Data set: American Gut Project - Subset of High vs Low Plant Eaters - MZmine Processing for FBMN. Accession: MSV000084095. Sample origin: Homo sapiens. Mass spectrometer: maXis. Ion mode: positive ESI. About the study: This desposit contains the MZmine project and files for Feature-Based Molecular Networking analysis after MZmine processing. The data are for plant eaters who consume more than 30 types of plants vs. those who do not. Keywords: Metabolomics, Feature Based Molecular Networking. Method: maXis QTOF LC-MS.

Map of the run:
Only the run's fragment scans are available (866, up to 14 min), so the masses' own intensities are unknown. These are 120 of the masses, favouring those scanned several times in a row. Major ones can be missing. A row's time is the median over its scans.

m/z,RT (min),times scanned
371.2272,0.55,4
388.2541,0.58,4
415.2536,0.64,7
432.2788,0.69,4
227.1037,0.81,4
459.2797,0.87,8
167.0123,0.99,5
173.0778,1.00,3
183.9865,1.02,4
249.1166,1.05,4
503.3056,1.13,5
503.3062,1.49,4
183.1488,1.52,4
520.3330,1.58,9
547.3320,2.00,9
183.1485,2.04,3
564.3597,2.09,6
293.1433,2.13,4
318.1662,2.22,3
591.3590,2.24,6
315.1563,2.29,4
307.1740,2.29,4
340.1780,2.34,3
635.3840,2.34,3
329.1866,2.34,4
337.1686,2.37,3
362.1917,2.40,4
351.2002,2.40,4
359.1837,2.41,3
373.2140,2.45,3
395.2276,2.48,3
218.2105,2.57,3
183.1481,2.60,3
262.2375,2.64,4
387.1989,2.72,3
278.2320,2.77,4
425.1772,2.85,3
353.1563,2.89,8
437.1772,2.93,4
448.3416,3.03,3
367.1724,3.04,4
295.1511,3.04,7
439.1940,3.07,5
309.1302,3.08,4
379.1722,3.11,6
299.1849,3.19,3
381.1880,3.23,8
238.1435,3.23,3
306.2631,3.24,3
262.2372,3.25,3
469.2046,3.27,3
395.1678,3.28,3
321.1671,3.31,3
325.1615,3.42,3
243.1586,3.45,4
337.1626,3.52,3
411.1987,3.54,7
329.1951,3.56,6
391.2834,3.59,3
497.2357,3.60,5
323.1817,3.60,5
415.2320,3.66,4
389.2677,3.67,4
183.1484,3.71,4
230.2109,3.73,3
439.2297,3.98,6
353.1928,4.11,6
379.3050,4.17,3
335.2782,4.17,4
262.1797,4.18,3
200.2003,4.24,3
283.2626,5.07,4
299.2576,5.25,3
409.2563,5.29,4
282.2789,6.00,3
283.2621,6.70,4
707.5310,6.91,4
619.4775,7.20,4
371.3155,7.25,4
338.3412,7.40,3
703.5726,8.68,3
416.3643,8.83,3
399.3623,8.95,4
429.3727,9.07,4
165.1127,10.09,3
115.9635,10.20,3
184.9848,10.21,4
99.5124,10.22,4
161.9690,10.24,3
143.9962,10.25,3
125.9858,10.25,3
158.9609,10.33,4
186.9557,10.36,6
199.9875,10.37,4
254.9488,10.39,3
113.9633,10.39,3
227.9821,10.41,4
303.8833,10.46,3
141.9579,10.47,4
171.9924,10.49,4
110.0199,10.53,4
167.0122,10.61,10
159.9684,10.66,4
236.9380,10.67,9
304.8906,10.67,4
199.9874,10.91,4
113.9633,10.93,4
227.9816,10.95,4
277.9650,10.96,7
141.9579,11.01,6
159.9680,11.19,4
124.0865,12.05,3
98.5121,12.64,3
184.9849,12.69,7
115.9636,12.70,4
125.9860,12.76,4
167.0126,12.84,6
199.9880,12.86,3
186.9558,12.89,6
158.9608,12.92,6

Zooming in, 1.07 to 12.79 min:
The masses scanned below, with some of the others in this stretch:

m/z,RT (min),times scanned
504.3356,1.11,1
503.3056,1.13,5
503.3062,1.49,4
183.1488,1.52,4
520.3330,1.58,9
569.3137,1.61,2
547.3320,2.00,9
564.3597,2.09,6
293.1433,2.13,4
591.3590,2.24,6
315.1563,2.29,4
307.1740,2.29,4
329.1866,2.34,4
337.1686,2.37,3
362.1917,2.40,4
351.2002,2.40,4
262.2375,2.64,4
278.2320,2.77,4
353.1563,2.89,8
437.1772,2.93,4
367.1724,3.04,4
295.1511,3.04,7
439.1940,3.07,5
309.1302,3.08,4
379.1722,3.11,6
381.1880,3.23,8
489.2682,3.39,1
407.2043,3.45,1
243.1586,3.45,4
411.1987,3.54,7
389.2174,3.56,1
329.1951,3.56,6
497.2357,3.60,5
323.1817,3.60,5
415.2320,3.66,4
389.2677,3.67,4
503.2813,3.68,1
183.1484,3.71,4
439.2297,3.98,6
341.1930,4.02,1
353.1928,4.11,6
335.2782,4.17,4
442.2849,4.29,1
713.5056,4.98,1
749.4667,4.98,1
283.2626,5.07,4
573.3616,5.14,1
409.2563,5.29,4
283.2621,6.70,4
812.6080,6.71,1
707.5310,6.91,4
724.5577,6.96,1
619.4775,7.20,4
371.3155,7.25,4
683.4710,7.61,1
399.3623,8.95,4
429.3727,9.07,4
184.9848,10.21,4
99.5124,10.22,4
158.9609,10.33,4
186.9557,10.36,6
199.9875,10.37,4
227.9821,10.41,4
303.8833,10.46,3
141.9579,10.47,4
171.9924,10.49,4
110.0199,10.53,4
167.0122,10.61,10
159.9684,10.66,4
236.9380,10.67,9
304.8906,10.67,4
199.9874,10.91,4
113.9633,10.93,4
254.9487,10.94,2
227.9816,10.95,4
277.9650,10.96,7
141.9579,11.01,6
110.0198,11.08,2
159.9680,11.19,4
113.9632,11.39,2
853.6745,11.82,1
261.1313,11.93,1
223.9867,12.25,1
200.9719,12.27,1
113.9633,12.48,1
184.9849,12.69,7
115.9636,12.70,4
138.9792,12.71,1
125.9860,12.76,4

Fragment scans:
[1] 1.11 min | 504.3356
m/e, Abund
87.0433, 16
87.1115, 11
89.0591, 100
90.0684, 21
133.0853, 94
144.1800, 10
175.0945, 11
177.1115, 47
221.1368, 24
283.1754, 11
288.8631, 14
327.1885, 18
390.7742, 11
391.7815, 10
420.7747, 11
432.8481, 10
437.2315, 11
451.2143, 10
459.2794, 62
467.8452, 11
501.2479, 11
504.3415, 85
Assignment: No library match. Formula: undetermined. Small ions: 89.0591 C4H9O2+, 87.0433 C4H7O2+.

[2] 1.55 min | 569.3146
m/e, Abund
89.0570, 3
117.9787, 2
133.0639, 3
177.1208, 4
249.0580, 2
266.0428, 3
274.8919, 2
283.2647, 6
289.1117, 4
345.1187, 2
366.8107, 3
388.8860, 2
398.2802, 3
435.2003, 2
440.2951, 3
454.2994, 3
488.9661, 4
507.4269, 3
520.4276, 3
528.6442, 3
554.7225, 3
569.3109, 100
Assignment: Ion formula C24H50NaO13+; adduct and structure open. This ion alone may not settle the call.

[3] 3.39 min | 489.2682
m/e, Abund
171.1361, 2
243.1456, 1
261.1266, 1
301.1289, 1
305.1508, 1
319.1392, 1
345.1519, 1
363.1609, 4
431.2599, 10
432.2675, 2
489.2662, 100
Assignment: Ion C22H42NaO10+, likely [M+Na]+ of C22H42O10; structure open. (p = 0.95). Likely class: Carboxylic acids and derivatives.
Peak assignments: 489.2662: C22H42NaO10+ precursor; 431.2599: C20H40NaO8+ (C2H2O2 lost); 363.1609: C14H28NaO9+; 345.1519: C14H26NaO8+; 319.1392: C14H23O8+; 261.1266: C19H17O+
Ranked candidates for C22H42O10 [M+Na]+: 0.48 CCCCCCCC(=O)OCCOCCOCCOCCOCCOCCOCC(=O)O; 0.27 CCCCC(CC)C(=O)OCCOCCOCCOCCOCCOCCOCC(=O)O; 0.25 none of these

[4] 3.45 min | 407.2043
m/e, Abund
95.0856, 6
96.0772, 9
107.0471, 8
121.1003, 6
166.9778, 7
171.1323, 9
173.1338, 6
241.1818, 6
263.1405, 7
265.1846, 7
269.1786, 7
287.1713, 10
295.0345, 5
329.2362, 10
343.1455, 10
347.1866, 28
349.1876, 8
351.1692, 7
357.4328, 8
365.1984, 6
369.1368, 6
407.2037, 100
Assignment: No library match. Formula: undetermined. Small ions: 121.1003 C9H13+, 95.0856 C7H11+.

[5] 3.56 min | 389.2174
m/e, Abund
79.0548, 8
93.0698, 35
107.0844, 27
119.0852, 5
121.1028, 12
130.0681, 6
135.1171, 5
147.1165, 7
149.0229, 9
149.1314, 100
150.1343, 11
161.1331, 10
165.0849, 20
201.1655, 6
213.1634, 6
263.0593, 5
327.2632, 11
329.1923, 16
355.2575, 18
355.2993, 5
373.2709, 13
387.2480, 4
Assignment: Ion C19H33O8+, likely [M+H]+ of C19H32O8; structure open. (p = 0.92). Likely class: Carboxylic acids and derivatives. This ion alone may not settle the call.
Peak assignments: 213.1634: C16H21+; 149.1314: C11H17+; 149.0229: C8H5O3+; 147.1165: C11H15+; 135.1171: C10H15+; 119.0852: C9H11+; 107.0844: C8H11+; 93.0698: C7H9+; 79.0548: C6H7+

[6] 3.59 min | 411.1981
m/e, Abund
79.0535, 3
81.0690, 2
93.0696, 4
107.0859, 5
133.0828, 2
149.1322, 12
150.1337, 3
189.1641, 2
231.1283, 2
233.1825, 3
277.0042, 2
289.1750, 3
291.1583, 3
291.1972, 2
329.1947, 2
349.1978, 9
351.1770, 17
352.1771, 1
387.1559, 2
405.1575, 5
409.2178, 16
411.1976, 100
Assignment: Elutes with scan 5, and together they fit one molecule, C19H32O8, as [M+H]+ there and [M+Na]+ here. So this ion is probably C19H32NaO8+.
Peak assignments: 411.1976: C19H32NaO8+ precursor; 351.1770: C17H28NaO6+ (C2H4O2 lost); 349.1978: C18H30NaO5+ (CH2O3 lost); 291.1583: C17H23O4+; 289.1750: C16H26NaO3+; 189.1641: C14H21+; 149.1322: C11H17+; 107.0859: C8H11+; 93.0696: C7H9+; 81.0690: C6H9+; 79.0535: C6H7+

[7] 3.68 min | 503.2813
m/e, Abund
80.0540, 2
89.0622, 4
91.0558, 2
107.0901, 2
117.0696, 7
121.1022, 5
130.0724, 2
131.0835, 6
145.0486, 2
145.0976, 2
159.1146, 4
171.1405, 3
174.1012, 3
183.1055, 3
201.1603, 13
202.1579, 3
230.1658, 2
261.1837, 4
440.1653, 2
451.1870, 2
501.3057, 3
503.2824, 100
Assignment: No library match. Formula: undetermined. Small ions: 117.0696 C9H9+.

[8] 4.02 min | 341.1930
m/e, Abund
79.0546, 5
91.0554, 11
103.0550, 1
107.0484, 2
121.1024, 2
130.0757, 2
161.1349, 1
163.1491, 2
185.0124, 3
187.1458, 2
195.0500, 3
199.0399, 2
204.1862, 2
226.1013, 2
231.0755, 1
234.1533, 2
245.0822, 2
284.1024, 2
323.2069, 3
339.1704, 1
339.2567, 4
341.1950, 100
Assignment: Ion formula probably C16H30NaO6+. This ion alone may not settle the call.

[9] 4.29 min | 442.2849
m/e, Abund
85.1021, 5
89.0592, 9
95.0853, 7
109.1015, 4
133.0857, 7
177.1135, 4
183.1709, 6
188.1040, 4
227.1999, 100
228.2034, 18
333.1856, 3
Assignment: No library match. Formula: undetermined. Small ions: 95.0853 C7H11+, 89.0592 C4H9O2+.

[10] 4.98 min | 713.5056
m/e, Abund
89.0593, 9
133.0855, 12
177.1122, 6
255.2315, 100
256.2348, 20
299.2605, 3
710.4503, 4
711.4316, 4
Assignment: [M+H]+ of C36H72O13; probably CCCCCCCCCCCCCC(=O)OCCOCCOCCOCCOCCOCCOCCOCCOCCOCCOCCO or a near isomer. (p = 0.71).
Peak assignments: 255.2315: C16H31O2+; 177.1122: C8H17O4+; 133.0855: C6H13O3+; 89.0593: C4H9O2+

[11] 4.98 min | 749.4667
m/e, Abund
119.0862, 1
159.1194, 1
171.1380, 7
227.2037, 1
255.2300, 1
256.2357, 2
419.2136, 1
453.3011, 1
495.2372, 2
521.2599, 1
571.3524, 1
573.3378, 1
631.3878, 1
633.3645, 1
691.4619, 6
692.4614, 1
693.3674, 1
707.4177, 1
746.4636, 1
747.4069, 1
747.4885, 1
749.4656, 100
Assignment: Ion formula probably C38H69O14+. (p = 0.57).
Peak assignments: 749.4656: C38H69O14+ precursor; 707.4177: C35H63O14+ (C3H6 lost); 691.4619: C36H67O12+ (C2H2O2 lost); 633.3645: C35H53O10+; 631.3878: C29H59O14+; 521.2599: C24H41O12+; 419.2136: C16H35O12+; 255.2300: C16H31O2+; 171.1380: C10H19O2+; 119.0862: C9H11+

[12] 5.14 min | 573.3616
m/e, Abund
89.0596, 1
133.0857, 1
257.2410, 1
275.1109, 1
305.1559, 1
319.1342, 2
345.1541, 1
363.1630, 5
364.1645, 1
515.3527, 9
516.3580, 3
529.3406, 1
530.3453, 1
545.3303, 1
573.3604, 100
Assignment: Ion C28H54NaO10+, likely [M+Na]+ of C28H54O10; structure open. (p = 0.91).
Peak assignments: 573.3604: C28H54NaO10+ precursor; 545.3303: C26H50NaO10+ (C2H4 lost); 515.3527: C26H52NaO8+ (C2H2O2 lost); 319.1342: C12H24NaO8+; 305.1559: C12H26NaO7+; 133.0857: C6H13O3+; 89.0596: C4H9O2+
Ranked candidates for C28H54O10 [M+Na]+: 0.22 CCCCCCCCCCCCCC(=O)OCCOCCOCCOCCOCCOCCOCC(=O)O (in silico); 0.78 none of these

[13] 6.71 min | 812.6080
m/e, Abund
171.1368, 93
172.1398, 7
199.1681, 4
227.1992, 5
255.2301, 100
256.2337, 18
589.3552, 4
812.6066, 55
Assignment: Ion C42H86NO13+, likely [M+NH4]+ of C42H82O13; structure open. (p = 0.91).
Peak assignments: 812.6066: C42H86NO13+ precursor; 255.2301: C16H31O2+; 227.1992: C14H27O2+; 199.1681: C12H23O2+; 171.1368: C10H19O2+
Ranked candidates for C42H82O13 [M+NH4]+: 0.32 CCCCCCCCCCCC(=O)OCCOCCOCCOCCOCCOCCOCCOCCOCCOCCOC(=O)CCCCCCCCC; 0.09 CCCCCCCCCCCCCC(=O)OCCOCCOCCOCCOCCOCCOCCOCCOCCOCCOC(=O)CCCCCCC (in silico); 0.59 none of these

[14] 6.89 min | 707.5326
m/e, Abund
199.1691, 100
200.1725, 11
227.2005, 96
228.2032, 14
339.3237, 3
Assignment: [M+H]+ of C38H74O11; probably CCCCCCCCCCCC(=O)OCCOCCOCCOCCOCCOCCOCCOCCOC(=O)CCCCCCCCC or a near isomer. (p = 0.75). Likely class: Glycerolipids.
Peak assignments: 227.2005: C14H27O2+; 199.1691: C12H23O2+

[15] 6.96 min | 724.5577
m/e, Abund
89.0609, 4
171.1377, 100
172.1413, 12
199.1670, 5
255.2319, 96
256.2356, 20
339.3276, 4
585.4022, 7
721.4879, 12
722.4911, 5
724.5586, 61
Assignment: Appears at about the same time as scan 14, and the two masses fit one molecule, C38H74O11, as [M+H]+ there and [M+NH4]+ here. The ion is then C38H78NO11+.
Peak assignments: 724.5586: C38H78NO11+ precursor; 255.2319: C16H31O2+; 171.1377: C10H19O2+
Ranked candidates for C38H74O11 [M+NH4]+: 0.18 CCCCCCCCCCCCCC(=O)OCCOCCOCCOCCOCCOCCOCCOCCOC(=O)CCCCCCC (in silico); 0.04 CCCCCCCCCCCC(=O)OCCOCCOCCOCCOCCOCCOCCOCCOC(=O)CCCCCCCCC; 0.78 none of these

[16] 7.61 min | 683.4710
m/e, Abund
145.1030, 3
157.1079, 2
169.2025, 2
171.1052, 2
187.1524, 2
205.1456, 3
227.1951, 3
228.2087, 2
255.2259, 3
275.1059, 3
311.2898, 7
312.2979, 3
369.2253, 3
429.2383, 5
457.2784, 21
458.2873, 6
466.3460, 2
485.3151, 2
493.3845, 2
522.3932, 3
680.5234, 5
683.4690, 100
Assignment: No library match. Formula: undetermined.

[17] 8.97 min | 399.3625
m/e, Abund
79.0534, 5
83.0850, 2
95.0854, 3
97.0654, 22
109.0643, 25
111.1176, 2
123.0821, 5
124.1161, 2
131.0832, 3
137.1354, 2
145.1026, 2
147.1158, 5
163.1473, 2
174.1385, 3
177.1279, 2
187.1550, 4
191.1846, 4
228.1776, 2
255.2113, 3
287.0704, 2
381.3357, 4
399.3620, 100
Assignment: Ion formula C28H47O+; adduct and structure open. (p = 0.98). Likely class: Steroids and steroid derivatives.
Peak assignments: 399.3620: C28H47O+ precursor; 255.2113: C19H27+; 177.1279: C12H17O+; 163.1473: C12H19+; 147.1158: C11H15+; 109.0643: C7H9O+; 97.0654: C6H9O+; 95.0854: C7H11+; 83.0850: C6H11+; 79.0534: C6H7+
Ranked candidates for C28H46O [M+H]+: 0.19 CCC(C)CCCC(C)C1CCC2C3CCC4=CC(=O)CCC4(C)C3CCC12C; 0.13 campest-4-en-3-one, CC(C)C(C)CCC(C)C1CCC2C3CCC4=CC(=O)CCC4(C)C3CCC12C; 0.06 CC(C)CCCC(C)C1CCC2C3C(C)CC4=CC(=O)CCC4(C)C3CCC12C; 0.05 CCC(CCCC(C)C)C1CCC2C3CCC4=CC(=O)CCC4(C)C3CCC12C; 0.05 CCC(CCCC1CCC2C3CCC4=CC(=O)CCC4(C)C3CCC12C)C(C)C; 0.52 none of these

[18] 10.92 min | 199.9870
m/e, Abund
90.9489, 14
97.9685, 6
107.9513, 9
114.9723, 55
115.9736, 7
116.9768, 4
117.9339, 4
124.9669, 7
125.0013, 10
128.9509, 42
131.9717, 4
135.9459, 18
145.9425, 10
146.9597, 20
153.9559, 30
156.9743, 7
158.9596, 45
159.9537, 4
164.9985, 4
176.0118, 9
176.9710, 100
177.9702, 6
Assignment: Reads as inorganic or metal-containing ion. (p = 0.80)

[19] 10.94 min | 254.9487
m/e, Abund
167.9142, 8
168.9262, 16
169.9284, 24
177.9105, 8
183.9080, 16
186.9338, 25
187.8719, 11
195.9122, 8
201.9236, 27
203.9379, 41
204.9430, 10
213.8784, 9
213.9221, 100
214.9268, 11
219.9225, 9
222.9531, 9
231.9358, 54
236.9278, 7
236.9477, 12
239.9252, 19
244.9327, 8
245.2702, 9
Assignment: Reads as inorganic or metal-containing ion. (p = 0.80)

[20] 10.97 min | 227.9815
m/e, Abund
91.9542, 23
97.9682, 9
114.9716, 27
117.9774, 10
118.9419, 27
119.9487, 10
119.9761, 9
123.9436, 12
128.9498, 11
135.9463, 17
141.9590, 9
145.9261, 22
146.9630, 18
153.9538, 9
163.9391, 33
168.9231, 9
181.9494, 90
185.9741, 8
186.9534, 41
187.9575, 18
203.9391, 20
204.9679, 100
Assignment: Reads as inorganic or metal-containing ion. (p = 0.80)

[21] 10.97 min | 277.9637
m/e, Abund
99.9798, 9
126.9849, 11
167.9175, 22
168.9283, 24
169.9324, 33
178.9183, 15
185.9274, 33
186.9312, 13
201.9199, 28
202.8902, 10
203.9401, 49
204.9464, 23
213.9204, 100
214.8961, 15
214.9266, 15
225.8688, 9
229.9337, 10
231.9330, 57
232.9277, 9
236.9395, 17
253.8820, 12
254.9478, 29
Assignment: Reads as inorganic or metal-containing ion. (p = 0.80)

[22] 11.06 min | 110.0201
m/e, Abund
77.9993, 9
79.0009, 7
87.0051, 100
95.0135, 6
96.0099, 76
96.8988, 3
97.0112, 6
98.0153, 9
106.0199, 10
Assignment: Reads as inorganic or metal-containing ion. A better scan would help confirm this. (p = 0.90)

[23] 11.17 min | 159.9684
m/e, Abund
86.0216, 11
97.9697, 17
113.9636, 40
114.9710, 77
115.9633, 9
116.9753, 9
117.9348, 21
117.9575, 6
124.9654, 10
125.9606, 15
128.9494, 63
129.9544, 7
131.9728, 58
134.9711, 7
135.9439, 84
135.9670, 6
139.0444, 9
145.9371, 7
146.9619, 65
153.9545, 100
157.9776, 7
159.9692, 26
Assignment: Reads as inorganic or metal-containing ion. (p = 0.80)

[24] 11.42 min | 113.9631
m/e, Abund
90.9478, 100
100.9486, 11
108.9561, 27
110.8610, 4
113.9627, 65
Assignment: Likely iron adduct ion: FeC2H4NO+. A better scan would help confirm this. (p = 0.95)

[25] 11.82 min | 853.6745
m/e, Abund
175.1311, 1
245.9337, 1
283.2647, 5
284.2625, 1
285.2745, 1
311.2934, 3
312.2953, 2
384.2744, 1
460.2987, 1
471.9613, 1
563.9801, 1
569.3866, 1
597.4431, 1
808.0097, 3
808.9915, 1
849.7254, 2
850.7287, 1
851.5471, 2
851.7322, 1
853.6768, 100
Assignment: Ion formula C48H94NaO10+; adduct and structure open. This ion alone may not settle the call.

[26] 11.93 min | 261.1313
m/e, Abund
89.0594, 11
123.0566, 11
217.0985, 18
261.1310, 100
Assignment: Ion formula probably C10H22NaO6+.

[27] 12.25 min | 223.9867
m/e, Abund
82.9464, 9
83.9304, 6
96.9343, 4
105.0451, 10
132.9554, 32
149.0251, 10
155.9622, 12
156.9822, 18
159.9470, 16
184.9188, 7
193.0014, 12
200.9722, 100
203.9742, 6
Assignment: Reads as inorganic or metal-containing ion. (p = 0.65)

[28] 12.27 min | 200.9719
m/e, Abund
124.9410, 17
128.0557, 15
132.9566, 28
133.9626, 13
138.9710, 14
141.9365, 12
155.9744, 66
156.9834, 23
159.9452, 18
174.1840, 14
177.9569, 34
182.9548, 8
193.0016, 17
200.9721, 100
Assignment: Reads as inorganic or metal-containing ion. (p = 0.80)

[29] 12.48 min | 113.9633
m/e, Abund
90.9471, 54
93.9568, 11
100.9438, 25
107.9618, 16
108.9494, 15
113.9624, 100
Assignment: Reads as inorganic or metal-containing ion. (p = 0.65)

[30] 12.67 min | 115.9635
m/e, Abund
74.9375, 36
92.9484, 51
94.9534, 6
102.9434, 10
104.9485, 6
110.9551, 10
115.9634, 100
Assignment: Reads as inorganic or metal-containing ion. (p = 0.80)

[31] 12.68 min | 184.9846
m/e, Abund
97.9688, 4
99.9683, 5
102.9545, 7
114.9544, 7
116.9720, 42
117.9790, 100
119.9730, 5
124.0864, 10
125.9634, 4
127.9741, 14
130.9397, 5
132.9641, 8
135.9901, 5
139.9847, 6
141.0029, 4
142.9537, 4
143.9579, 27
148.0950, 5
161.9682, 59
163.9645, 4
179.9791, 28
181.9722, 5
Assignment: Reads as inorganic or metal-containing ion. (p = 0.80)

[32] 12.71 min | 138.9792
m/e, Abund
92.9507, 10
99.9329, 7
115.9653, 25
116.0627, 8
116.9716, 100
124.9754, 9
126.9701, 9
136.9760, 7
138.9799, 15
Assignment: Reads as inorganic or metal-containing ion. (p = 0.80)

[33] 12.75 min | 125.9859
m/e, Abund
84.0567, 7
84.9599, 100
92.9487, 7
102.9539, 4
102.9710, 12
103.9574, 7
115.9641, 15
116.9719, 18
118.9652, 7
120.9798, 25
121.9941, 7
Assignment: Reads as inorganic or metal-containing ion. (p = 0.80)

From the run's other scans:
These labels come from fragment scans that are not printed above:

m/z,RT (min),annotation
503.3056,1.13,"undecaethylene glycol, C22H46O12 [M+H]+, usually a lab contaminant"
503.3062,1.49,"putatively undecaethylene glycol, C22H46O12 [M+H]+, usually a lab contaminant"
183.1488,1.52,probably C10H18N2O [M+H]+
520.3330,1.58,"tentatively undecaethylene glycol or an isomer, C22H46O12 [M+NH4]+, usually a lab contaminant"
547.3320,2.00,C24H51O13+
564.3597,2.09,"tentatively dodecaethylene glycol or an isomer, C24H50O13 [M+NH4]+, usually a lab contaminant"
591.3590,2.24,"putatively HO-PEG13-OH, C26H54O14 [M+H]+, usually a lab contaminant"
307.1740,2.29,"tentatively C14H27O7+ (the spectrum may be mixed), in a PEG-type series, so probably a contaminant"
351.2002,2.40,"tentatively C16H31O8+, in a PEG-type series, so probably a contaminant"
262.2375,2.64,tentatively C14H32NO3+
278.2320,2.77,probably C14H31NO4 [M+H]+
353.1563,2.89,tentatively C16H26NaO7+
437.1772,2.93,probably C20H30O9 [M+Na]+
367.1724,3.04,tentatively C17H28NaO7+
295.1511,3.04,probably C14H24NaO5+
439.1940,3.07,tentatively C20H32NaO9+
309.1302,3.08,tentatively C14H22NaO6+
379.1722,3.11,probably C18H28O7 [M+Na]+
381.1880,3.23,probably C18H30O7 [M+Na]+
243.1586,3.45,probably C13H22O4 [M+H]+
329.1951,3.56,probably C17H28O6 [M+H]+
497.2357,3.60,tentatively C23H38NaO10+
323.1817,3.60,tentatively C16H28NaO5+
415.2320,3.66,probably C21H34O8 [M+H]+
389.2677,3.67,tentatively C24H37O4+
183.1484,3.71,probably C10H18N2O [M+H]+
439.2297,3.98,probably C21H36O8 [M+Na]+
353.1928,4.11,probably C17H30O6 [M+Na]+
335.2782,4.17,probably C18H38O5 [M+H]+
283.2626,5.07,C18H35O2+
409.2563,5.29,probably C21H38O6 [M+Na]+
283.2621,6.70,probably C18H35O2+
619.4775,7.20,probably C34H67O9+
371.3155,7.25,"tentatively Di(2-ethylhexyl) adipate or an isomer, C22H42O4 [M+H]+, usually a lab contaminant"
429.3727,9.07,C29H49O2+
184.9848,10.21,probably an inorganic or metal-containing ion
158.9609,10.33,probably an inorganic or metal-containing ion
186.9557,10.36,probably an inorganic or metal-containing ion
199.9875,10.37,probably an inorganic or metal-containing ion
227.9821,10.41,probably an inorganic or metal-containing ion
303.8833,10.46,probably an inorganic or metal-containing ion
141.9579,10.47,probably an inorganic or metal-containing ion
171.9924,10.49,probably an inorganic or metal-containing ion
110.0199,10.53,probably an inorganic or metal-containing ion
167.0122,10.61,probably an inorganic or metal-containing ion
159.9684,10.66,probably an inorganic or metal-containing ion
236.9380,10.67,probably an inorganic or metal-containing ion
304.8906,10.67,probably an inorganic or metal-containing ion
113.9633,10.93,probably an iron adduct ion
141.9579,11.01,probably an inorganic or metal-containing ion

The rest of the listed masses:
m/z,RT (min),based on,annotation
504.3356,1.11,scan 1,no label
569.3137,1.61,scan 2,probably C24H50NaO13+
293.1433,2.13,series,"probably an ethoxylated polymer, one of a series with steps of C2H4O"
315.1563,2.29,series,"probably an ethoxylated polymer, one of a series with steps of C2H4O"
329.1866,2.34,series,"probably an ethoxylated polymer, one of a series with steps of C2H4O"
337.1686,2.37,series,"probably an ethoxylated polymer, one of a series with steps of C2H4O"
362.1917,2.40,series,"probably an ethoxylated polymer, one of a series with steps of C2H4O"
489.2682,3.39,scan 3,probably C22H42O10 [M+Na]+
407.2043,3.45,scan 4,no label
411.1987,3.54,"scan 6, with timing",probably [M+Na]+ of the molecule that gives 389.2174 (C19H32O8)
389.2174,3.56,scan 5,probably C19H32O8 [M+H]+
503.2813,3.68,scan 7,no label
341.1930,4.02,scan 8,tentatively C16H30NaO6+
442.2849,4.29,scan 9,no label
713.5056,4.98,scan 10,"likely CCCCCCCCCCCCCC(=O)OCCOCCOCCOCCOCCOCCOCCOCCOCCOCCOCCO or an isomer, C36H72O13 [M+H]+, usually a lab contaminant"
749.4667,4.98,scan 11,tentatively C38H69O14+
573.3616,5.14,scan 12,probably C28H54O10 [M+Na]+
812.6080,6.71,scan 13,probably C42H82O13 [M+NH4]+
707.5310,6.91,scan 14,"likely CCCCCCCCCCCC(=O)OCCOCCOCCOCCOCCOCCOCCOCCOC(=O)CCCCCCCCC or an isomer, C38H74O11 [M+H]+, usually a lab contaminant"
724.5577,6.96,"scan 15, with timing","probably [M+NH4]+ of the molecule that gives 707.5310 (C38H74O11), usually a lab contaminant"
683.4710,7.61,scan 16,no label
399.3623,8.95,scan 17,C28H47O+
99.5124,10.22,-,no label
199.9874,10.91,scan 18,probably an inorganic or metal-containing ion
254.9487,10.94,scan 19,probably an inorganic or metal-containing ion
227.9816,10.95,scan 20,probably an inorganic or metal-containing ion
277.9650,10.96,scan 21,probably an inorganic or metal-containing ion
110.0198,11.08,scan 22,probably an inorganic or metal-containing ion
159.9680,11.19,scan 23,probably an inorganic or metal-containing ion
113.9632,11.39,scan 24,probably an iron adduct ion
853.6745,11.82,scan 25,probably C48H94NaO10+
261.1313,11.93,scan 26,tentatively C10H22NaO6+
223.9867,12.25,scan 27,probably an inorganic or metal-containing ion
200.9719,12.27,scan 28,probably an inorganic or metal-containing ion
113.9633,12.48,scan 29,probably an inorganic or metal-containing ion
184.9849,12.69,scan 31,probably an inorganic or metal-containing ion
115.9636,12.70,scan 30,probably an inorganic or metal-containing ion
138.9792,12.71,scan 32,probably an inorganic or metal-containing ion
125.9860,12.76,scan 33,probably an inorganic or metal-containing ion

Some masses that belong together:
- At 3.56 min, 2 masses probably come from one molecule, C19H32O8: 389.2174 [M+H]+ and 411.1987 [M+Na]+.
- At 6.91 min, 2 masses probably come from one molecule, likely CCCCCCCCCCCC(=O)OCCOCCOCCOCCOCCOCCOCCOCCOC(=O)CCCCCCCCC or an isomer (C38H74O11), usually a lab contaminant: 707.5310 [M+H]+ and 724.5577 [M+NH4]+.